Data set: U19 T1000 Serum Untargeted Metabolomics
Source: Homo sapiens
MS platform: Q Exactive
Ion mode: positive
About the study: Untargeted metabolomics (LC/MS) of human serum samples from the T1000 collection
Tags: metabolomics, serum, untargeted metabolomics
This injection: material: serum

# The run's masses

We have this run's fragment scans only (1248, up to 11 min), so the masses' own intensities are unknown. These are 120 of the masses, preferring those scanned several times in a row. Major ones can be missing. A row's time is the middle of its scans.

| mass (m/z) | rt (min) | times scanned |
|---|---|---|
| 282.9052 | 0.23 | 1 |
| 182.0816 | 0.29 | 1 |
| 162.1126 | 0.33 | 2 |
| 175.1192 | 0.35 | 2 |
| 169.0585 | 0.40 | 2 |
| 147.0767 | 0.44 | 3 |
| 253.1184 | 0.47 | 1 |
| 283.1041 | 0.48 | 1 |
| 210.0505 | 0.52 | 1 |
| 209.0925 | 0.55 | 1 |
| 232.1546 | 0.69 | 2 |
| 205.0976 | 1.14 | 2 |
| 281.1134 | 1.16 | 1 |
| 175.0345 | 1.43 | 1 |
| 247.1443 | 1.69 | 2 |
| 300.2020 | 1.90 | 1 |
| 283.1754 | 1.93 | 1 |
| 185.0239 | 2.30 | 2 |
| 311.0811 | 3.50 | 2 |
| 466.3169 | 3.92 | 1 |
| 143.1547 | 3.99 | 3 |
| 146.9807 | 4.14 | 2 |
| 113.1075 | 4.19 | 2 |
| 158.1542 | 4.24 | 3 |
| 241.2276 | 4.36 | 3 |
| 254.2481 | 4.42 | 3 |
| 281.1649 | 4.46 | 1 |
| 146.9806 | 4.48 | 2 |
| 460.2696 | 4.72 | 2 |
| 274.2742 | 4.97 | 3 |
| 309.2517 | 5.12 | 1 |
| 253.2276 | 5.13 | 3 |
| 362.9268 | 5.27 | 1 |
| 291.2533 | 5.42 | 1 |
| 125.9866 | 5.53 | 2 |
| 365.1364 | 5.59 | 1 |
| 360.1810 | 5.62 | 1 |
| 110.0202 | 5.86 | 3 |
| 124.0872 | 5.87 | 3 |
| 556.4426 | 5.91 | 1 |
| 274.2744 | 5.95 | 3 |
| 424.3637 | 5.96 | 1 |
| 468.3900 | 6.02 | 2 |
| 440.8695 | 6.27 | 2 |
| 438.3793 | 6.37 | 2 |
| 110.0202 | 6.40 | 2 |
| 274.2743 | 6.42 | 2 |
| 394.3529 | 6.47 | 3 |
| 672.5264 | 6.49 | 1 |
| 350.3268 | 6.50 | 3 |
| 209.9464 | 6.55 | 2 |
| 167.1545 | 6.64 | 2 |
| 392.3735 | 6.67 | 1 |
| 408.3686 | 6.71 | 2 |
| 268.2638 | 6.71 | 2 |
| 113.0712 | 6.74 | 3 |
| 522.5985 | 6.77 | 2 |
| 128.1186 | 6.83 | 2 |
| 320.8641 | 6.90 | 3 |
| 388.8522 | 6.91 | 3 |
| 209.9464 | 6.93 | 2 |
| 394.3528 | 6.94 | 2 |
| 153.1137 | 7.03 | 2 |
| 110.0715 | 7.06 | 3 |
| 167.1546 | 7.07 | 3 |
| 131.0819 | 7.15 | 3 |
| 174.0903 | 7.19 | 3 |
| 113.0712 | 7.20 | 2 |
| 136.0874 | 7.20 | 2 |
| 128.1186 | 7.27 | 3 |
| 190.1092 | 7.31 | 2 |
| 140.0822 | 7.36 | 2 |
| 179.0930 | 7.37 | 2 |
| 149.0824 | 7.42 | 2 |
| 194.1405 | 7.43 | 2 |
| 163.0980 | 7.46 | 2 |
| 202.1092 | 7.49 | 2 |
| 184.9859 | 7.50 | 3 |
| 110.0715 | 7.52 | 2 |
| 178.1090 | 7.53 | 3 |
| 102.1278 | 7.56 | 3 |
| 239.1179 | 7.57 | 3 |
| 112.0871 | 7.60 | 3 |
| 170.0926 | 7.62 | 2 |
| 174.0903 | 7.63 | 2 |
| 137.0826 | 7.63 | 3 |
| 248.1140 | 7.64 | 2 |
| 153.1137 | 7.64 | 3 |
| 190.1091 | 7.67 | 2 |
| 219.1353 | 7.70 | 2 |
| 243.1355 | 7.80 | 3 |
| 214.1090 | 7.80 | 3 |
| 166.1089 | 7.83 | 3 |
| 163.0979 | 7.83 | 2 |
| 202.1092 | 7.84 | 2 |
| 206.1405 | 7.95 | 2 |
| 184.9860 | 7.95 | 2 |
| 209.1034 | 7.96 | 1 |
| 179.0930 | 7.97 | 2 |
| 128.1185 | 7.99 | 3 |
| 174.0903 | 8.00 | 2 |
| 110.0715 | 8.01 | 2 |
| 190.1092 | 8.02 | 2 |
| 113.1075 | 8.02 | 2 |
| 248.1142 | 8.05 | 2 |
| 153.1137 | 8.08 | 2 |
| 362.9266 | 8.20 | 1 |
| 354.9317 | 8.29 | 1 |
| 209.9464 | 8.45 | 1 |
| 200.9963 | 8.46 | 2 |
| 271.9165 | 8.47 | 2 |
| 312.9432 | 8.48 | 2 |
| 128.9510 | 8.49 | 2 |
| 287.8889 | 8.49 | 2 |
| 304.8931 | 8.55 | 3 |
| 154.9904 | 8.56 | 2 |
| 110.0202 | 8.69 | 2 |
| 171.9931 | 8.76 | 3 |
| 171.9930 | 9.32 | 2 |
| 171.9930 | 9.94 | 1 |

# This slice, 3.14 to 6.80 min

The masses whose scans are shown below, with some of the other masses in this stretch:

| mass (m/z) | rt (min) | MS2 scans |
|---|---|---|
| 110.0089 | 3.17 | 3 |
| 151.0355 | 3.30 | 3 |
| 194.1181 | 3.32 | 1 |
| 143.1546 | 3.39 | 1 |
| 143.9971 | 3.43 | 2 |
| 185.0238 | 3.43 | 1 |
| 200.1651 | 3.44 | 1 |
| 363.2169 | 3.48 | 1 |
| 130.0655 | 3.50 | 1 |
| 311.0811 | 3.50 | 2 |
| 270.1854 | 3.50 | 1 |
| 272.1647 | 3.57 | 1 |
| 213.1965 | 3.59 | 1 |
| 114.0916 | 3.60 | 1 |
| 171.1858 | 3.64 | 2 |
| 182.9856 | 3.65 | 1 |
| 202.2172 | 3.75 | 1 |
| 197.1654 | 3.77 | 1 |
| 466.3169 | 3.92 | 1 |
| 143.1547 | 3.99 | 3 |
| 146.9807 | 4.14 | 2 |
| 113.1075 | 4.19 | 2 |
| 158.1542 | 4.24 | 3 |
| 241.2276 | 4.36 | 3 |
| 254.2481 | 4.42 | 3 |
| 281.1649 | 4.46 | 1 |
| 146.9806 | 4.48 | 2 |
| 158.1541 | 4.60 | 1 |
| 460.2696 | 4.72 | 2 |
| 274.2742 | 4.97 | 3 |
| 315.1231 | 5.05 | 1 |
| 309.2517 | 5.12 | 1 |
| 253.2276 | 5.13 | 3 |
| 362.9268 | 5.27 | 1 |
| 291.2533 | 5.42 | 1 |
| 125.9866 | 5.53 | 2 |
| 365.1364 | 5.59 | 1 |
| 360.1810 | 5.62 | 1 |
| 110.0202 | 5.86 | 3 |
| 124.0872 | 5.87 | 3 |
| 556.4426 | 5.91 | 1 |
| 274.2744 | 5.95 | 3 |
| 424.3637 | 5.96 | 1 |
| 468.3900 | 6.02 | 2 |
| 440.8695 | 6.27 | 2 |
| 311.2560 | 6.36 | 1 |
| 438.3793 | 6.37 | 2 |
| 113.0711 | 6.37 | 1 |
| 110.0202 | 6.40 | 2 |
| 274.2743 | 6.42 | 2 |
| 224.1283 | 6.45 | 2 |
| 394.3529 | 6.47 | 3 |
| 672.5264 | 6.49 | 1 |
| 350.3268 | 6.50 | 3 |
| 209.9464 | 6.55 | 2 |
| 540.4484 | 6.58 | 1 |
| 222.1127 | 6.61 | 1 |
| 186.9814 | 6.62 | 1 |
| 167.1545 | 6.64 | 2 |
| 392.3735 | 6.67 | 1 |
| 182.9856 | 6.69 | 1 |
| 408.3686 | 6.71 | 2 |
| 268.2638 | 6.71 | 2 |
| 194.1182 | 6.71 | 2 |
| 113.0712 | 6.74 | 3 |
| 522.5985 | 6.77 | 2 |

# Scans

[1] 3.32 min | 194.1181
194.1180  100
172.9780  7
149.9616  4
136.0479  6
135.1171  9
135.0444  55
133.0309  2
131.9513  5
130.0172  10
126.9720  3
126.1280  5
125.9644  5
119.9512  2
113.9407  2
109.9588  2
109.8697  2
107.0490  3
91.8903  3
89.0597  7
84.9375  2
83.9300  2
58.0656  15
Tentative composition C11H16NO2+. (p = 0.62).
Structure candidates, most likely first: (3-carboxyphenyl)methyl-trimethylazanium, C[N+](C)(C)Cc1cccc(C(=O)O)c1 as [M]+, p=0.34; (4-carboxyphenyl)methyl-trimethylazanium, C[N+](C)(C)Cc1ccc(C(=O)O)cc1 as [M]+, p=0.12; 1,3-Benzodioxolylbutanamine, CCC(N)Cc1ccc2c(c1)OCO2 as [M+H]+, p=0.05; something else, p=0.49
Fragment ions: 194.1180: C11H16NO2+ (precursor); 135.1171: C10H15+ (loss of CHNO2); 135.0444: C8H7O2+ (loss of C3H9N); 107.0490: C7H7O+ (loss of C4H9NO); 58.0656: C3H8N+

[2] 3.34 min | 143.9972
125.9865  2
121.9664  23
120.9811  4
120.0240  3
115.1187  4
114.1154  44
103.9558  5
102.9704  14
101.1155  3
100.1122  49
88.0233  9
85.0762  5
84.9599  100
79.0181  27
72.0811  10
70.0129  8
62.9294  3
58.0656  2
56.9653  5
Fragments with one fitting formula: 79.0181 C5H3O+. No formula scored well. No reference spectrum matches.

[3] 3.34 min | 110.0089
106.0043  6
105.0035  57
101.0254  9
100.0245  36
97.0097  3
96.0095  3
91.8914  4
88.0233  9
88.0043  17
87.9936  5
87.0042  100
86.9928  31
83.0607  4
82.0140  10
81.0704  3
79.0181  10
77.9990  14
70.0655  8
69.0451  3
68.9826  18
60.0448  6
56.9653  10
Reads as magnesium adduct ion (MgC3H4NO2+). (p = 0.94)

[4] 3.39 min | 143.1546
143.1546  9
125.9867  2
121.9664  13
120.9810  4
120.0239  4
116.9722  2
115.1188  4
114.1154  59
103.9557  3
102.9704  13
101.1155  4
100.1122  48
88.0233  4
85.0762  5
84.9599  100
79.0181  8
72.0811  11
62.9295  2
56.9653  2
Likely formula C8H18N2 ([M+H]+, ion C8H19N2+). Some main peaks are unassigned, so the spectrum may be mixed.

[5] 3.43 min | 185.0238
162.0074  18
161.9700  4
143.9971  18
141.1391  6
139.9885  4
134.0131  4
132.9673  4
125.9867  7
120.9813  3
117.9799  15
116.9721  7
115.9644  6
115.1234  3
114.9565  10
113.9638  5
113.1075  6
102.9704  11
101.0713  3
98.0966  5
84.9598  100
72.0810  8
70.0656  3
Likely inorganic or metal-containing ion. (p = 0.80)

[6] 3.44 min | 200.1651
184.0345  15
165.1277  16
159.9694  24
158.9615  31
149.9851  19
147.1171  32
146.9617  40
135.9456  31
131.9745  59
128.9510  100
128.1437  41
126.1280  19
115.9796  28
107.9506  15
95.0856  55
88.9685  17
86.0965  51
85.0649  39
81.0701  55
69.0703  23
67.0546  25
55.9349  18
Ion formula C11H22NO2+; adduct and structure open. Some main peaks are unassigned, so the spectrum may be mixed.

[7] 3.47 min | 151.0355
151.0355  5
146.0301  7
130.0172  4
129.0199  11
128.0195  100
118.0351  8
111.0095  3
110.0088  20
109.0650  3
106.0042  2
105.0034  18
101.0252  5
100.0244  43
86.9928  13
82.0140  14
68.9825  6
Reads as magnesium adduct ion (MgC5H7N2O2+). (p = 0.79)

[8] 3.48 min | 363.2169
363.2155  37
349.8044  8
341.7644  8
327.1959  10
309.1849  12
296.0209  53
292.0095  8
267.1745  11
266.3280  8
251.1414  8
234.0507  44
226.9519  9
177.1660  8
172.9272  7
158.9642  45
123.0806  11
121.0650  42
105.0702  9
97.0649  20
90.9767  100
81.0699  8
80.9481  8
Ion formula C21H31O5+; adduct and structure open. A better scan would help confirm this. Some main peaks are unassigned, so the spectrum may be mixed.

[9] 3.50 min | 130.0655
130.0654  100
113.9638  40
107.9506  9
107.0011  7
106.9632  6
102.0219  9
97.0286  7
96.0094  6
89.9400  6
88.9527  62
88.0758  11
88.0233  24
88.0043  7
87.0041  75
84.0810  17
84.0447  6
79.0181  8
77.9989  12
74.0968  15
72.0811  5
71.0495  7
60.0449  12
Tentative composition C9H8N+. May be an in-source fragment. Some main peaks are unassigned, so the spectrum may be mixed.

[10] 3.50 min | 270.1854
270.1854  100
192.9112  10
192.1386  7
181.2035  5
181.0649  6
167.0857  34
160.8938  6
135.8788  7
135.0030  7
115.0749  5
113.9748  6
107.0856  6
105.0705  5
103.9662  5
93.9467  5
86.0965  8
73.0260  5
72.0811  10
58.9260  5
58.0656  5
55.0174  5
Likely formula C18H23NO ([M+H]+, ion C18H24NO+). (p = 0.87).
Fragment ions: 270.1854: C18H24NO+ (precursor); 192.1386: C12H18NO+ (loss of C6H6); 167.0857: C13H11+; 107.0856: C8H11+; 105.0705: C8H9+; 86.0965: C5H12N+; 72.0811: C4H10N+; 58.0656: C3H8N+; 55.0174: C3H3O+

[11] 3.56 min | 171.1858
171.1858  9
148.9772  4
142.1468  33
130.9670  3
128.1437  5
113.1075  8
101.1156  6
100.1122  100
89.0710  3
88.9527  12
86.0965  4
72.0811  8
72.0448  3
Likely formula C10H22N2 ([M+H]+, ion C10H23N2+). (p = 0.89).
Structure candidates for C10H22N2 [M+H]+, most likely first: N,N,N',N'-tetraethylethene-1,2-diamine, CCN(C=CN(CC)CC)CC, p=0.17; something else, p=0.83
Fragment ions: 171.1858: C10H23N2+ (precursor); 128.1437: C8H18N+ (loss of C2H5N); 113.1075: C6H13N2+ (loss of C4H10); 100.1122: C6H14N+ (loss of C4H9N); 86.0965: C5H12N+ (loss of C5H11N); 72.0811: C4H10N+ (loss of C6H13N)

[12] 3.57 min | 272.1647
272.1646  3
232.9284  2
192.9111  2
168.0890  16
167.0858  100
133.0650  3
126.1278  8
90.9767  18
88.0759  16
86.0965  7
Likely Diphenhydramine-N-oxide, C[N+](C)([O-])CCOC(c1ccccc1)c1ccccc1 (C17H21NO2, [M+H]+). (p = 0.90).
Structure candidates for C17H21NO2 [M+H]+, most likely first: Diphenhydramine-N-oxide, C[N+](C)([O-])CCOC(c1ccccc1)c1ccccc1, p=0.90; something else, p=0.10
Fragment ions: 272.1646: C17H22NO2+ (precursor); 167.0858: C13H11+; 126.1278: C8H16N+; 88.0759: C4H10NO+; 86.0965: C5H12N+

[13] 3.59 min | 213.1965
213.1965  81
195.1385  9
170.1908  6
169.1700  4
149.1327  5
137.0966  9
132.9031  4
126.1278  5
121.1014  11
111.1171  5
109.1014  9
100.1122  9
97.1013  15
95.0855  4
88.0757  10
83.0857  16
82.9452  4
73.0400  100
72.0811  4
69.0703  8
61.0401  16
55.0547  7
Likely formula C12H24N2O ([M+H]+, ion C12H25N2O+). (p = 0.85).
Fragment ions: 213.1965: C12H25N2O+ (precursor); 170.1908: C11H24N+ (loss of HNCO); 169.1700: C10H21N2+ (loss of C2H4O); 149.1327: C11H17+; 126.1278: C8H16N+ (loss of C4H9NO); 121.1014: C9H13+; 111.1171: C8H15+; 109.1014: C8H13+; 100.1122: C6H14N+; 97.1013: C7H13+; 95.0855: C7H11+; 88.0757: C4H10NO+; 83.0857: C6H11+; 73.0400: C2H5N2O+; 72.0811: C4H10N+; 69.0703: C5H9+; 55.0547: C4H7+

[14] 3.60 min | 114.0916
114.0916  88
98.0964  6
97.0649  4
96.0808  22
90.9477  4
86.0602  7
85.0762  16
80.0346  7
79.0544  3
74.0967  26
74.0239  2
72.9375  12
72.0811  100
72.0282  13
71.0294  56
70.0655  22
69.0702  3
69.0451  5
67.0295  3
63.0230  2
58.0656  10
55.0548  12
Likely formula C6H11NO ([M+H]+, ion C6H12NO+). (p = 0.86).
Structure candidates for C6H11NO [M+H]+, most likely first: 3-iminohexan-2-one, CCCC(=N)C(C)=O, p=0.08; 2-Acetylpyrrolidine, CC(=O)C1CCCN1, p=0.05; 5-iminohexan-2-one, CC(=N)CCC(C)=O, p=0.03; something else, p=0.84
Fragment ions: 114.0916: C6H12NO+ (precursor); 97.0649: C6H9O+ (loss of NH3); 96.0808: C6H10N+ (loss of H2O); 86.0602: C4H8NO+ (loss of C2H4); 72.0811: C4H10N+ (loss of C2H2O); 70.0655: C4H8N+ (loss of C2H4O); 58.0656: C3H8N+ (loss of C3H4O); 55.0548: C4H7+ (loss of C2H5NO)

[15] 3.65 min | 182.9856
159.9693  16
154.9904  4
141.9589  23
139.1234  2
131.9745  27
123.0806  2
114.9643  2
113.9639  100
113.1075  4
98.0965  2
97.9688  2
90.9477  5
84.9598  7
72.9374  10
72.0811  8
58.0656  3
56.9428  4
Likely inorganic or metal-containing ion. (p = 0.80)

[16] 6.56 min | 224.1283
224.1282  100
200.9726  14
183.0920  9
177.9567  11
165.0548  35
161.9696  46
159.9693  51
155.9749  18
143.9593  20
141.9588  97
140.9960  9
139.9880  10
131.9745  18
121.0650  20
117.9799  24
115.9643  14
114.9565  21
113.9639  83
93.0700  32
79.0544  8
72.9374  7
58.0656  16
Ion formula C12H18NO3+; adduct and structure open. A better scan would help confirm this. Some main peaks are unassigned, so the spectrum may be mixed.

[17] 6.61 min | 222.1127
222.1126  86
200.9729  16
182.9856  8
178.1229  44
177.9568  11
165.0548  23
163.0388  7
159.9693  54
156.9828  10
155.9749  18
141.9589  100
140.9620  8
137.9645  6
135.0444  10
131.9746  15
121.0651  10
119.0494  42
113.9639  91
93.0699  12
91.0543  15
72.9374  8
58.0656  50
Tentative composition C12H16NO3+. Some main peaks are unassigned, so the spectrum may be mixed.

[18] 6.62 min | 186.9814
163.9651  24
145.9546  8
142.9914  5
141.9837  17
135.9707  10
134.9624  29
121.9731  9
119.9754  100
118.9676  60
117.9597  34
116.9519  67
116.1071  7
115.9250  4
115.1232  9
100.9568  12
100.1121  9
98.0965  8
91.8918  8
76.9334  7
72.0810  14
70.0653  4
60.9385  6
Likely inorganic or metal-containing ion. (p = 0.80)

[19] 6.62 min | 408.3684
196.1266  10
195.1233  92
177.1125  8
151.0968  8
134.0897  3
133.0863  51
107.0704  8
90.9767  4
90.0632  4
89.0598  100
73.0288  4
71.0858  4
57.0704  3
[M+NH4]+ of C22H46O5; a weak lead is 2-[2-[2-(2-tetradecoxyethoxy)ethoxy]ethoxy]ethanol, CCCCCCCCCCCCCCOCCOCCOCCOCCO or something close to it. (p = 0.64). Class: Organooxygen compounds.
Fragment ions: 195.1233: C8H19O5+; 151.0968: C6H15O4+; 107.0704: C4H11O3+; 71.0858: C5H11+

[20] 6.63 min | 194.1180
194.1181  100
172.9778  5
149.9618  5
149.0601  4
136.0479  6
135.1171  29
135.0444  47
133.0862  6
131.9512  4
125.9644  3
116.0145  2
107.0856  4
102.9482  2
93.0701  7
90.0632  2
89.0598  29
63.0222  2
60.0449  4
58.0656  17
Tentative composition C11H16NO2+. (p = 0.80).
Fragment ions: 194.1181: C11H16NO2+ (precursor); 149.0601: C9H9O2+ (loss of C2H7N); 135.1171: C10H15+ (loss of CHNO2); 135.0444: C8H7O2+ (loss of C3H9N); 107.0856: C8H11+ (loss of C3H5NO2); 93.0701: C7H9+; 60.0449: C2H6NO+; 58.0656: C3H8N+

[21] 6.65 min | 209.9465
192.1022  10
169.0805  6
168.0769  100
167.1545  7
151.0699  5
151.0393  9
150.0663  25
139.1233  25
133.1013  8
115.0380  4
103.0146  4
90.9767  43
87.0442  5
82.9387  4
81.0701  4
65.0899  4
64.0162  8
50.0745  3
No formula scored well. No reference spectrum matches.

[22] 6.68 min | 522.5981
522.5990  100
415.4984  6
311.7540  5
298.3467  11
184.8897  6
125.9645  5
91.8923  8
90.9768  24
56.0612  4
Tentative composition C36H76N+.

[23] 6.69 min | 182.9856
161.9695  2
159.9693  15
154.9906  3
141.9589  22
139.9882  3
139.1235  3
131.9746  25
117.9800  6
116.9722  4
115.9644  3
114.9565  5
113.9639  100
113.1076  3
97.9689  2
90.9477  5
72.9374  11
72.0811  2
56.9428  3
Likely inorganic or metal-containing ion. (p = 0.80)

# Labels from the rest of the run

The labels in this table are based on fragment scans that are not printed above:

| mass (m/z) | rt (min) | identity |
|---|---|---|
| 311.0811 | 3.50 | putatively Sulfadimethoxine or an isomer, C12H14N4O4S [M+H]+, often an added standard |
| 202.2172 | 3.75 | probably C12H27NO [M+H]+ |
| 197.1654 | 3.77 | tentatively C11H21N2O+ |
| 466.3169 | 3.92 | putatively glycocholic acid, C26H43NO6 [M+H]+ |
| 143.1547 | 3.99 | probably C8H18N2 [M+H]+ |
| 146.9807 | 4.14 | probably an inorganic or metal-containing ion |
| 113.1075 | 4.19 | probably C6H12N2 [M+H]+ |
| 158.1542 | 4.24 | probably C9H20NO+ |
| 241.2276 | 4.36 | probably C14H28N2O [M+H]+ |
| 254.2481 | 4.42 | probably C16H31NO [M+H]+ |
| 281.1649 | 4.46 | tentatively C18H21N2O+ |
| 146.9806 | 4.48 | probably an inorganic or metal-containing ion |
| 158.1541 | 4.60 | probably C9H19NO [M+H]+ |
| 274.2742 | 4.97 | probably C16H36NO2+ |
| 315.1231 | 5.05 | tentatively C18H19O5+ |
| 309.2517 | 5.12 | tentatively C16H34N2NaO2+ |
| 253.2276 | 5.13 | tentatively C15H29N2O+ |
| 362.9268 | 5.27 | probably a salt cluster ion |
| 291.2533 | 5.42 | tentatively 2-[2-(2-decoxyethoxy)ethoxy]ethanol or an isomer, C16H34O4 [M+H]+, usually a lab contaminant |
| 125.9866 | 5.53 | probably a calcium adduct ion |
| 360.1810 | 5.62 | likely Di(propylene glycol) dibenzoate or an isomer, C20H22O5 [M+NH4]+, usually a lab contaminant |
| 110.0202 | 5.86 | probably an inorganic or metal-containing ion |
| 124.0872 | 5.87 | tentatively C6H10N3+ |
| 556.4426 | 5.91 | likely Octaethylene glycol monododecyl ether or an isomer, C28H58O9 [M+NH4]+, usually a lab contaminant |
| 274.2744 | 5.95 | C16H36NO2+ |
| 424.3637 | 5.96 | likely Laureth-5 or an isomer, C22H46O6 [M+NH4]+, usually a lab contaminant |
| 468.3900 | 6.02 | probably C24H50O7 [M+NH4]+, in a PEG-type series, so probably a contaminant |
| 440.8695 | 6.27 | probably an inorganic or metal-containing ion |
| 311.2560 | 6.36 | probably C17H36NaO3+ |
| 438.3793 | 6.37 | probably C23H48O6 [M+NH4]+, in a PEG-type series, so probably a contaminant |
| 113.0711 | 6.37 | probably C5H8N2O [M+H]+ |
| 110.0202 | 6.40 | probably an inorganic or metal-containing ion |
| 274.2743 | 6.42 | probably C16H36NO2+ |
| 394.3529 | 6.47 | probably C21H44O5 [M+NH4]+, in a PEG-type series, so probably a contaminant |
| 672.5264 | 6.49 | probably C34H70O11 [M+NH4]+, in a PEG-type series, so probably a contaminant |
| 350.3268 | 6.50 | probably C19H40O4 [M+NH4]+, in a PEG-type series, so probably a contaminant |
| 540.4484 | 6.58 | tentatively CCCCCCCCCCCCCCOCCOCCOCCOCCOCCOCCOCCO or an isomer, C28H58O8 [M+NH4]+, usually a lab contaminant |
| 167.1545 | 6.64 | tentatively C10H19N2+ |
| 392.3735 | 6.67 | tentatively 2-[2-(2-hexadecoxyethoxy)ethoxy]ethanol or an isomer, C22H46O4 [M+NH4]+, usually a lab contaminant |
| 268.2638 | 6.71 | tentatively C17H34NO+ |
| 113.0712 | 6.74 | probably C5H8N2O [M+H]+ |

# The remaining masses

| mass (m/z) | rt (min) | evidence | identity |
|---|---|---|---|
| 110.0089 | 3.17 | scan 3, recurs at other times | probably a magnesium adduct ion (perhaps background, or a peak's tail) |
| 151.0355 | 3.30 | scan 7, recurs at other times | probably a magnesium adduct ion (perhaps background, or a peak's tail) |
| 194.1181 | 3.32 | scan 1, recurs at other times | tentatively C11H16NO2+ (perhaps background, or a peak's tail) |
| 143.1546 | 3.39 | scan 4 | probably C8H18N2 [M+H]+ (the spectrum may be mixed) |
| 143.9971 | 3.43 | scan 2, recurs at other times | unknown (perhaps background, or a peak's tail) |
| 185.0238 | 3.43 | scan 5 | probably an inorganic or metal-containing ion |
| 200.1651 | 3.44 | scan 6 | probably C11H22NO2+ (the spectrum may be mixed) |
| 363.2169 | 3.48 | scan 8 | probably C21H31O5+ (the spectrum may be mixed) |
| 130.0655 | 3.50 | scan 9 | tentatively C9H8N+ (the spectrum may be mixed) |
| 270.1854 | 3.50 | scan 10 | probably C18H23NO [M+H]+ |
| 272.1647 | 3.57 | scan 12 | likely Diphenhydramine-N-oxide, C17H21NO2 [M+H]+ |
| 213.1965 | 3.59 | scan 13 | probably C12H24N2O [M+H]+ |
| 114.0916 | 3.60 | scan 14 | probably C6H11NO [M+H]+ |
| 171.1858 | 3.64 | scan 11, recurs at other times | probably C10H22N2 [M+H]+ (perhaps background, or a peak's tail) |
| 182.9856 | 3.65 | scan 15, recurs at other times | probably an inorganic or metal-containing ion (perhaps background, or a peak's tail) |
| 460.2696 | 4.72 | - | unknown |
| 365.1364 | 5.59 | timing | probably [M+Na]+ of the molecule that gives 360.1810 (likely Di(propylene glycol) dibenzoate or an isomer), usually a lab contaminant |
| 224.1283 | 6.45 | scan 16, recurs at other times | probably C12H18NO3+ (the spectrum may be mixed) (perhaps background, or a peak's tail) |
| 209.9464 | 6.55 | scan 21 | unknown |
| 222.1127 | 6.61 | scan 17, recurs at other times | tentatively C12H16NO3+ (the spectrum may be mixed) (perhaps background, or a peak's tail) |
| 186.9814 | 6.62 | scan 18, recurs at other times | probably an inorganic or metal-containing ion (perhaps background, or a peak's tail) |
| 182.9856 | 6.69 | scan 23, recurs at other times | probably an inorganic or metal-containing ion (perhaps background, or a peak's tail) |
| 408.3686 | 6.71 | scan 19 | tentatively 2-[2-[2-(2-tetradecoxyethoxy)ethoxy]ethoxy]ethanol or an isomer, C22H46O5 [M+NH4]+, usually a lab contaminant |
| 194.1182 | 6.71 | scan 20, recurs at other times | tentatively C11H16NO2+ (perhaps background, or a peak's tail) |
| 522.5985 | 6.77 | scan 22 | tentatively C36H76N+ |

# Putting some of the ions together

- At 5.62 min, 2 masses probably come from one molecule, likely Di(propylene glycol) dibenzoate or an isomer (C20H22O5), usually a lab contaminant: 360.1810 [M+NH4]+ and 365.1364 [M+Na]+.